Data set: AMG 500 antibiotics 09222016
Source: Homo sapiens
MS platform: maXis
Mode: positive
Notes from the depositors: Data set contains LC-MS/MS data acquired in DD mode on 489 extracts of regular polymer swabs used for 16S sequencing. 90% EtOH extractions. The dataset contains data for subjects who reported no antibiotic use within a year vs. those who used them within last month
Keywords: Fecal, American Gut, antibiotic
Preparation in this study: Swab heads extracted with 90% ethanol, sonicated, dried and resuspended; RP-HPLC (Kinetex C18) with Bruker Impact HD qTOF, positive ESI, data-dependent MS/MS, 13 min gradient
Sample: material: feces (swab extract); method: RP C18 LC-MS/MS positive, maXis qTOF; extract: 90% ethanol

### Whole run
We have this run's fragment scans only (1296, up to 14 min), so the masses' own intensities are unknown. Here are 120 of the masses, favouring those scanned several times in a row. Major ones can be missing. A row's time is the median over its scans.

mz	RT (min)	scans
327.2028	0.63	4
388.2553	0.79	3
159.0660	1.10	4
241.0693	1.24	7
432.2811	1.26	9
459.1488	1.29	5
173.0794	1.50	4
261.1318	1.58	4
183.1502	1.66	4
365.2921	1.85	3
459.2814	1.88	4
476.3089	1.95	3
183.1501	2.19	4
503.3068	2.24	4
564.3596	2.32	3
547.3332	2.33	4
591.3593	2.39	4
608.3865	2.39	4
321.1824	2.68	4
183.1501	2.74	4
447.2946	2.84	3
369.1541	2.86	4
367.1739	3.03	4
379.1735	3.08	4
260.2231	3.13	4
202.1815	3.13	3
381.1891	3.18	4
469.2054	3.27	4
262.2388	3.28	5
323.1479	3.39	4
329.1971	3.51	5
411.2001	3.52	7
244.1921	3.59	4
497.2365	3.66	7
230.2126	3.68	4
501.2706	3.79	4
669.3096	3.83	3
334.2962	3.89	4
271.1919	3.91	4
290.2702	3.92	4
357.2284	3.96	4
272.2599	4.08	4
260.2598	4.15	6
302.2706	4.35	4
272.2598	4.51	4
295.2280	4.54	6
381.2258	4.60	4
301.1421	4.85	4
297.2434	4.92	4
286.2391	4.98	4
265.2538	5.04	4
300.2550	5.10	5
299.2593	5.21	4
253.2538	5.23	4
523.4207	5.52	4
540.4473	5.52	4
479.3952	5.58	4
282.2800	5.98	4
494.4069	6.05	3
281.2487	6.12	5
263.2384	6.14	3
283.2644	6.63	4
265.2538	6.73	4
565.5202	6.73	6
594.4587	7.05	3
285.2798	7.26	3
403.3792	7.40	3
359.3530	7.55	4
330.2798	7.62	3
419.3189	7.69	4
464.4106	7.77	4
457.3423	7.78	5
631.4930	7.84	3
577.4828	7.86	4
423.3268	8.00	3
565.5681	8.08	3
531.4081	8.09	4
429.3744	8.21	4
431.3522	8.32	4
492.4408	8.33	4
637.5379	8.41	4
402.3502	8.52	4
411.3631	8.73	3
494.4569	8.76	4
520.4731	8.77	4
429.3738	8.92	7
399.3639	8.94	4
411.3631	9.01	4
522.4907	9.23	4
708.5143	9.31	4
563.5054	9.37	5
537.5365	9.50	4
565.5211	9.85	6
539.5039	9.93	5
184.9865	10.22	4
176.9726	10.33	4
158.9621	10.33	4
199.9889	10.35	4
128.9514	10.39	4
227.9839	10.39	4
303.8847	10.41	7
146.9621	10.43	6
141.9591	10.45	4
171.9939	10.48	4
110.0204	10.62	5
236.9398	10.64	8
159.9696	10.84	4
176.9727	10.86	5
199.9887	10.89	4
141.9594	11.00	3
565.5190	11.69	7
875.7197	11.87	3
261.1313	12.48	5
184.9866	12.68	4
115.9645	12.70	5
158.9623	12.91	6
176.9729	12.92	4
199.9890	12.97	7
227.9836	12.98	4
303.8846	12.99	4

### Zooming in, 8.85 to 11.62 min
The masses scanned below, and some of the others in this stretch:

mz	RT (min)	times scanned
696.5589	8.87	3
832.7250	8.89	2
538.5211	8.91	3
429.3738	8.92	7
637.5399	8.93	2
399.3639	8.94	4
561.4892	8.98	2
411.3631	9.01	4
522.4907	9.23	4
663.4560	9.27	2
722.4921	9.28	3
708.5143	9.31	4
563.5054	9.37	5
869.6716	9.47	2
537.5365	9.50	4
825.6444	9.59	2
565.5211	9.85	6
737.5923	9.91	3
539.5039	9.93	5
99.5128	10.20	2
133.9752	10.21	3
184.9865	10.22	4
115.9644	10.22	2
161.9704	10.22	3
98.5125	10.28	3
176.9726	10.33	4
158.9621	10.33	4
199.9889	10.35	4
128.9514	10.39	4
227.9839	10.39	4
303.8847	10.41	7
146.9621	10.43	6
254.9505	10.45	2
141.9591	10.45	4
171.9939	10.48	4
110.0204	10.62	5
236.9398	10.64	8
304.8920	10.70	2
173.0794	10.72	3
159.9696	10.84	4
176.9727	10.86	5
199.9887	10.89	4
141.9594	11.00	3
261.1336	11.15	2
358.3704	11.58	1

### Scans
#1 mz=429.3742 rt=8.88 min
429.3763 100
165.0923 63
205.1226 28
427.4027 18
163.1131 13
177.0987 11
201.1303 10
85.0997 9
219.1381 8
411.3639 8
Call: Ion formula C29H49O2+; adduct and structure open.
Peak formulas, by exact mass:
m/z 163.1131 C11H15O+
m/z 165.0923 C10H13O2+
m/z 205.1226 C13H17O2+
m/z 219.1381 C14H19O2+
m/z 411.3639 C29H47O+ loss of H2O
m/z 429.3763 C29H49O2+ precursor

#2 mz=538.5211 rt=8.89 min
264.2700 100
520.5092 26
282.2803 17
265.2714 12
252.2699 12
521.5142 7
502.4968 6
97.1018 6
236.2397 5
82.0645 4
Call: [M+H]+ of Cer 18:1;O2/16:0, C34H67NO3 (rule-based lipid annotation). Double-bond positions are not determined.
Peak formulas, by exact mass:
m/z 82.0645 C5H8N+
m/z 97.1018 C7H13+
m/z 252.2699 C17H34N+
m/z 264.2700 C18H34N+
m/z 282.2803 C18H36NO+
m/z 502.4968 C34H64NO+ loss of 2 H2O
m/z 520.5092 C34H66NO2+ loss of H2O

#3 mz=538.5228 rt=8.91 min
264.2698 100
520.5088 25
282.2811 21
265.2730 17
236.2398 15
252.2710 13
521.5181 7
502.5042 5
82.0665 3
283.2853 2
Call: Cer 18:1;O2/16:0, C34H67NO3, [M+H]+ (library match). Double-bond positions are not determined. Compound class: ceramide.
Peak formulas, by exact mass:
m/z 264.2698 C18H34N+
m/z 282.2811 C18H36NO+
m/z 520.5088 C34H66NO2+ loss of H2O

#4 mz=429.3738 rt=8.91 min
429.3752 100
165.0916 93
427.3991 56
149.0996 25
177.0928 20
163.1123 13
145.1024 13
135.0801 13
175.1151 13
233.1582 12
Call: Ion formula C29H49O2+; adduct and structure open.

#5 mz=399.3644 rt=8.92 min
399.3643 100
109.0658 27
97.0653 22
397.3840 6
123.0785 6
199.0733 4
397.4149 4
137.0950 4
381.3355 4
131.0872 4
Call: Ion formula C28H47O+; adduct and structure open. Class: Steroids and steroid derivatives. A better scan would help confirm this.
Peak formulas, by exact mass:
m/z 97.0653 C6H9O+
m/z 109.0658 C7H9O+
m/z 399.3643 C28H47O+ precursor
Structure candidates for C28H46O [M+H]+, most likely first:
CCC(C)CCCC(C)C1CCC2C3CCC4=CC(=O)CCC4(C)C3CCC12C, p=0.28
CC(C)CCCC(C)C1CCC2C3C(C)CC4=CC(=O)CCC4(C)C3CCC12C, p=0.05
campest-4-en-3-one, CC(C)C(C)CCC(C)C1CCC2C3CCC4=CC(=O)CCC4(C)C3CCC12C, p=0.05
CCC(CCCC(C)C)C1CCC2C3CCC4=CC(=O)CCC4(C)C3CCC12C, p=0.03
CC(C)C(C)CCC(C)C1CCC2C3CCC4=CC(O)=CCC4(C)C3CCC12C, p=0.03
not listed, p=0.56

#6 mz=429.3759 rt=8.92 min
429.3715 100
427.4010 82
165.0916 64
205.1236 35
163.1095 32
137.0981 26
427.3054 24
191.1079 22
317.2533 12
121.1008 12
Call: Ion formula C29H49O2+; adduct and structure open. A better scan would help confirm this.

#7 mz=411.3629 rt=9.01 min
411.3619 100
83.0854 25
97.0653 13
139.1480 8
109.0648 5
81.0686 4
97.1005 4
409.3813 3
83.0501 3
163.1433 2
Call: Ion C29H47O+, likely [M+H]+ of C29H46O; structure open. Class: Steroids and steroid derivatives.
Peak formulas, by exact mass:
m/z 83.0501 C5H7O+
m/z 83.0854 C6H11+
m/z 97.0653 C6H9O+
m/z 97.1005 C7H13+
m/z 109.0648 C7H9O+
m/z 139.1480 C10H19+
m/z 411.3619 C29H47O+ precursor
Structure candidates for C29H46O [M+H]+, most likely first:
Stigmasta-4,22-dien-3-one, CCC(C=CC(C)C1CCC2C3CCC4=CC(=O)CCC4(C)C3CCC12C)C(C)C, p=0.49
C=C(C)C(C)(C)CCC(C)C1CCC2C3CCC4=CC(=O)CCC4(C)C3CCC12C, p=0.04
CCC(=CCC(C)C)C(C)C1CCC2C3CCC4=CC(=O)CCC4(C)C3CCC12C, p=0.04
not listed, p=0.43

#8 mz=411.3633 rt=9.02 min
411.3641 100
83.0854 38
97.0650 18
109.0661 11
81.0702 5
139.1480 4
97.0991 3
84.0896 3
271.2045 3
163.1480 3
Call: Ion C29H47O+, likely [M+H]+ of C29H46O; structure open. Class: Steroids and steroid derivatives.
Peak formulas, by exact mass:
m/z 81.0702 C6H9+
m/z 83.0854 C6H11+
m/z 97.0650 C6H9O+
m/z 139.1480 C10H19+
m/z 163.1480 C12H19+
m/z 271.2045 C19H27O+ loss of C10H20
m/z 411.3641 C29H47O+ precursor
Structure candidates for C29H46O [M+H]+, most likely first:
Stigmasta-4,22-dien-3-one, CCC(C=CC(C)C1CCC2C3CCC4=CC(=O)CCC4(C)C3CCC12C)C(C)C, p=0.49
C=C(C)C(C)(C)CCC(C)C1CCC2C3CCC4=CC(=O)CCC4(C)C3CCC12C, p=0.04
CCC(=CCC(C)C)C(C)C1CCC2C3CCC4=CC(=O)CCC4(C)C3CCC12C, p=0.04
not listed, p=0.43

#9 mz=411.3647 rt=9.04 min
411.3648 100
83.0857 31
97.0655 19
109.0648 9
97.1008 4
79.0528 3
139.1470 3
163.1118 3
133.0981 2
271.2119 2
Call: Ion C29H47O+, likely [M+H]+ of C29H46O; structure open. Class: Steroids and steroid derivatives.
Peak formulas, by exact mass:
m/z 83.0857 C6H11+
m/z 97.0655 C6H9O+
m/z 97.1008 C7H13+
m/z 109.0648 C7H9O+
m/z 163.1118 C11H15O+
m/z 411.3648 C29H47O+ precursor
Structure candidates for C29H46O [M+H]+, most likely first:
Stigmasta-4,22-dien-3-one, CCC(C=CC(C)C1CCC2C3CCC4=CC(=O)CCC4(C)C3CCC12C)C(C)C, p=0.49
C=C(C)C(C)(C)CCC(C)C1CCC2C3CCC4=CC(=O)CCC4(C)C3CCC12C, p=0.04
CCC(=CCC(C)C)C(C)C1CCC2C3CCC4=CC(=O)CCC4(C)C3CCC12C, p=0.04
not listed, p=0.43

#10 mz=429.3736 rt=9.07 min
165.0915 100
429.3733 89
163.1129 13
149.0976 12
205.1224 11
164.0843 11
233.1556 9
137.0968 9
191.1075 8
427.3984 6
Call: Ion formula C29H49O2+; adduct and structure open. Class: Prenol lipids.
Peak formulas, by exact mass:
m/z 137.0968 C9H13O+
m/z 163.1129 C11H15O+
m/z 164.0843 C10H12O2+•
m/z 165.0915 C10H13O2+
m/z 191.1075 C12H15O2+
m/z 205.1224 C13H17O2+
m/z 233.1556 C15H21O2+ loss of C14H28
m/z 429.3733 C29H49O2+ precursor
Structure candidates, most likely first:
Cc1c(C)c2c(c(C)c1O)C=CC(C)(CCCC(C)CCCC(C)CCCC(C)C)O2 as [M+H]+, p=0.12
Tocopherylquinone, CC1=C(C)C(=O)C(CCC(C)(O)CCCC(C)CCCC(C)CCCC(C)C)=C(C)C1=O as [M+H-H2O]+, p=0.09
Cc1c(C)c2c(c(C)c1O)CCC(C)(CCCC(C)CCCC(C)CCCC(C)(C)O)O2 as [M+H-H2O]+, p=0.04
13-hydroxy-alpha-tocopherol, Cc1c(C)c2c(c(C)c1O)CCC(C)(CCCC(C)CCCC(C)CCCC(C)CO)O2 as [M+H-H2O]+, p=0.03
not listed, p=0.72

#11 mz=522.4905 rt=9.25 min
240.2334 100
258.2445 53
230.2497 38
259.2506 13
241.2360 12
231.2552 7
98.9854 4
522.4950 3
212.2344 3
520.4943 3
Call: Tentative formulas, best first: C33H64NO3+ 0.50. The first would be C33H63NO3 as [M+H]+. Under C33H64NO3+: fragments: 258.2445 C15H32NO2+, 240.2334 C15H30NO+, 230.2497 C14H32NO+.

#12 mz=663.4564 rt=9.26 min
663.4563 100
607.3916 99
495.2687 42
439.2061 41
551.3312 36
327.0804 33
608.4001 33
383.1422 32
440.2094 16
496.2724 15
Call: [M+H]+ of Tris(2,4-di-tert-butylphenyl)phosphate (C42H63O4P); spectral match. CC(C)(C)c1ccc(OP(=O)(Oc2ccc(C(C)(C)C)cc2C(C)(C)C)Oc2ccc(C(C)(C)C)cc2C(C)(C)C)c(C(C)(C)C)c1 A positional isomer or stereoisomer could give the same spectrum. Belongs to Organic acids and derivatives > Organic phosphoric acids and derivatives.
Peak formulas, by exact mass:
m/z 383.1422 C22H24O4P+
m/z 439.2061 C26H32O4P+
m/z 495.2687 C30H40O4P+ loss of C12H24
m/z 551.3312 C34H48O4P+ loss of C8H16
m/z 607.3916 C38H56O4P+ loss of C4H8
m/z 608.4001 C38H57O4P+•
m/z 663.4563 C42H64O4P+ precursor

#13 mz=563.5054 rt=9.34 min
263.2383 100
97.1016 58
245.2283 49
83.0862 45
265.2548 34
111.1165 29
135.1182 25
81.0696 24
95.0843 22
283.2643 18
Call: Ion formula C36H67O4+; adduct and structure open. Class: Fatty Acyls.
Peak formulas, by exact mass:
m/z 81.0696 C6H9+
m/z 83.0862 C6H11+
m/z 97.1016 C7H13+
m/z 111.1165 C8H15+
m/z 245.2283 C18H29+
m/z 263.2383 C18H31O+
m/z 265.2548 C18H33O+
m/z 283.2643 C18H35O2+

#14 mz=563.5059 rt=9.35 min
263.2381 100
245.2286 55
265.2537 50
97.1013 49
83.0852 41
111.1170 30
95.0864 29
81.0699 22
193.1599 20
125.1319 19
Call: Ion formula C36H67O4+; adduct and structure open. Class: Fatty Acyls.
Peak formulas, by exact mass:
m/z 81.0699 C6H9+
m/z 83.0852 C6H11+
m/z 95.0864 C7H11+
m/z 97.1013 C7H13+
m/z 111.1170 C8H15+
m/z 125.1319 C9H17+
m/z 193.1599 C13H21O+
m/z 263.2381 C18H31O+
m/z 265.2537 C18H33O+

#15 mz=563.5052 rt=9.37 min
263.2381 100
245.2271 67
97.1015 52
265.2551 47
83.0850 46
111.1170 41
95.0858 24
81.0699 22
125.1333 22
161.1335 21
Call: Ion formula C36H67O4+; adduct and structure open. Class: Fatty Acyls.
Peak formulas, by exact mass:
m/z 81.0699 C6H9+
m/z 83.0850 C6H11+
m/z 95.0858 C7H11+
m/z 97.1015 C7H13+
m/z 111.1170 C8H15+
m/z 125.1333 C9H17+
m/z 161.1335 C12H17+
m/z 245.2271 C18H29+
m/z 263.2381 C18H31O+

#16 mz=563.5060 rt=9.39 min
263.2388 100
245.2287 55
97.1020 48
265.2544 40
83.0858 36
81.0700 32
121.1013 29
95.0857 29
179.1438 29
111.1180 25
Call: Ion formula C36H67O4+; adduct and structure open. Class: Fatty Acyls.
Peak formulas, by exact mass:
m/z 81.0700 C6H9+
m/z 83.0858 C6H11+
m/z 95.0857 C7H11+
m/z 97.1020 C7H13+
m/z 111.1180 C8H15+
m/z 121.1013 C9H13+
m/z 179.1438 C12H19O+
m/z 263.2388 C18H31O+
m/z 265.2544 C18H33O+

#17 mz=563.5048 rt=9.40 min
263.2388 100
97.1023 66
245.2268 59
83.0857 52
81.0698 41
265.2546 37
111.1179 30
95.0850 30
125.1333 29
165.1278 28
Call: Ion formula C36H67O4+; adduct and structure open. Class: Fatty Acyls.
Peak formulas, by exact mass:
m/z 81.0698 C6H9+
m/z 83.0857 C6H11+
m/z 95.0850 C7H11+
m/z 97.1023 C7H13+
m/z 111.1179 C8H15+
m/z 125.1333 C9H17+
m/z 165.1278 C11H17O+
m/z 245.2268 C18H29+
m/z 263.2388 C18H31O+
m/z 265.2546 C18H33O+

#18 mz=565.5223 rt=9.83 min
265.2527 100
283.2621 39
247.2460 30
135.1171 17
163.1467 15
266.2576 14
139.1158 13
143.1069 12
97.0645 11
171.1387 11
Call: Ion formula C36H69O4+; adduct and structure open. Class: Fatty Acyls.
Peak formulas, by exact mass:
m/z 97.0645 C6H9O+
m/z 135.1171 C10H15+
m/z 143.1069 C8H15O2+
m/z 171.1387 C10H19O2+
m/z 265.2527 C18H33O+
m/z 283.2621 C18H35O2+

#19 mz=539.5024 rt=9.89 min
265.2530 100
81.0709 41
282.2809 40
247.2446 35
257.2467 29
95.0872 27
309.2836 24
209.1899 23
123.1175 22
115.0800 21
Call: Ion formula probably C34H67O4+. Some main peaks are unassigned, so the spectrum may be mixed.

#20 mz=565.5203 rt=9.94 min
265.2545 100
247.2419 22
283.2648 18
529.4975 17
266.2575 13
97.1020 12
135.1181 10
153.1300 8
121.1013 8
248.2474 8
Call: Ion formula C36H69O4+; adduct and structure open. Class: Fatty Acyls.
Peak formulas, by exact mass:
m/z 97.1020 C7H13+
m/z 121.1013 C9H13+
m/z 135.1181 C10H15+
m/z 247.2419 C18H31+
m/z 265.2545 C18H33O+
m/z 283.2648 C18H35O2+
m/z 529.4975 C36H65O2+ loss of 2 H2O

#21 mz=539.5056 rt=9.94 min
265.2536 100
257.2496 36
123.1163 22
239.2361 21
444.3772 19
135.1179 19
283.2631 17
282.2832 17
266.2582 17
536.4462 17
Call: Ion formula C34H67O4+; adduct and structure open. Class: Fatty Acyls.
Peak formulas, by exact mass:
m/z 123.1163 C9H15+
m/z 135.1179 C10H15+
m/z 239.2361 C16H31O+
m/z 257.2496 C16H33O2+
m/z 265.2536 C18H33O+
m/z 283.2631 C18H35O2+

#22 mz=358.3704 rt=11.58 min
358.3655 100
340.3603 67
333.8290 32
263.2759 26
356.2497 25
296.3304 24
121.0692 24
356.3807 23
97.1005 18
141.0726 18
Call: Losses from the precursor: H2O to 340.3603. Fragments with one fitting formula: 97.1005 C7H13+.

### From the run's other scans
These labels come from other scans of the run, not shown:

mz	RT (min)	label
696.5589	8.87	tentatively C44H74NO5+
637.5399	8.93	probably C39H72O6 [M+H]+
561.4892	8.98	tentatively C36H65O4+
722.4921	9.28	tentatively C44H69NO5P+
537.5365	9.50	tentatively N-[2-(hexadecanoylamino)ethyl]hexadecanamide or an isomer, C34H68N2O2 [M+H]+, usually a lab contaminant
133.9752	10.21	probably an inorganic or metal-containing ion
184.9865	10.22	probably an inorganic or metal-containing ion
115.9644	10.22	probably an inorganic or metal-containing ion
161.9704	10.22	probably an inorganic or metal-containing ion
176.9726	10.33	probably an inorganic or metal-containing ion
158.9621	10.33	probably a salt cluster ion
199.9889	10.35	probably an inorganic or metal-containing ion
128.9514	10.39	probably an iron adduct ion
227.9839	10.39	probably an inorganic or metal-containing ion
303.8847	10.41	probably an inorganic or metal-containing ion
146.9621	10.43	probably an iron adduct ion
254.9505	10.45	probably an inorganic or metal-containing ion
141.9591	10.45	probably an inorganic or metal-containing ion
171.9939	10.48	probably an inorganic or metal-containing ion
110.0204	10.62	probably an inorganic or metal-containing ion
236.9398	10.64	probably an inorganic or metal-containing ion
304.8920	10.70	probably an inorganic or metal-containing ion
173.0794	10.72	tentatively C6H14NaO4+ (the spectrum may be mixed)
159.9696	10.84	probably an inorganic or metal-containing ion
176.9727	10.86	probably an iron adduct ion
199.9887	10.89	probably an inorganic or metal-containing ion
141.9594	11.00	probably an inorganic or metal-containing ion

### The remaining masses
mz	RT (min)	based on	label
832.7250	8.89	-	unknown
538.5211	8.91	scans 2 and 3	Cer 18:1;O2/16:0, C34H67NO3 [M+H]+
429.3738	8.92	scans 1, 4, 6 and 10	C29H49O2+
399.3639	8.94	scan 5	probably C28H47O+
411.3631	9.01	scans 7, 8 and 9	probably C29H46O [M+H]+
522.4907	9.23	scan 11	unknown
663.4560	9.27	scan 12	putatively Tris(2,4-di-tert-butylphenyl)phosphate, C42H63O4P [M+H]+, usually a lab contaminant
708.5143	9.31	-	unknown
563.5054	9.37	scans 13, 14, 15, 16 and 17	C36H67O4+
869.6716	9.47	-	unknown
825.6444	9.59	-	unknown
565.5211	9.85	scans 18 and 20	C36H69O4+
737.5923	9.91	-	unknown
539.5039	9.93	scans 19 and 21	tentatively C34H67O4+ (the spectrum may be mixed)
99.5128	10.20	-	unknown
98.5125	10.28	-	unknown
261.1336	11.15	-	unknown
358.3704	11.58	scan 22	unknown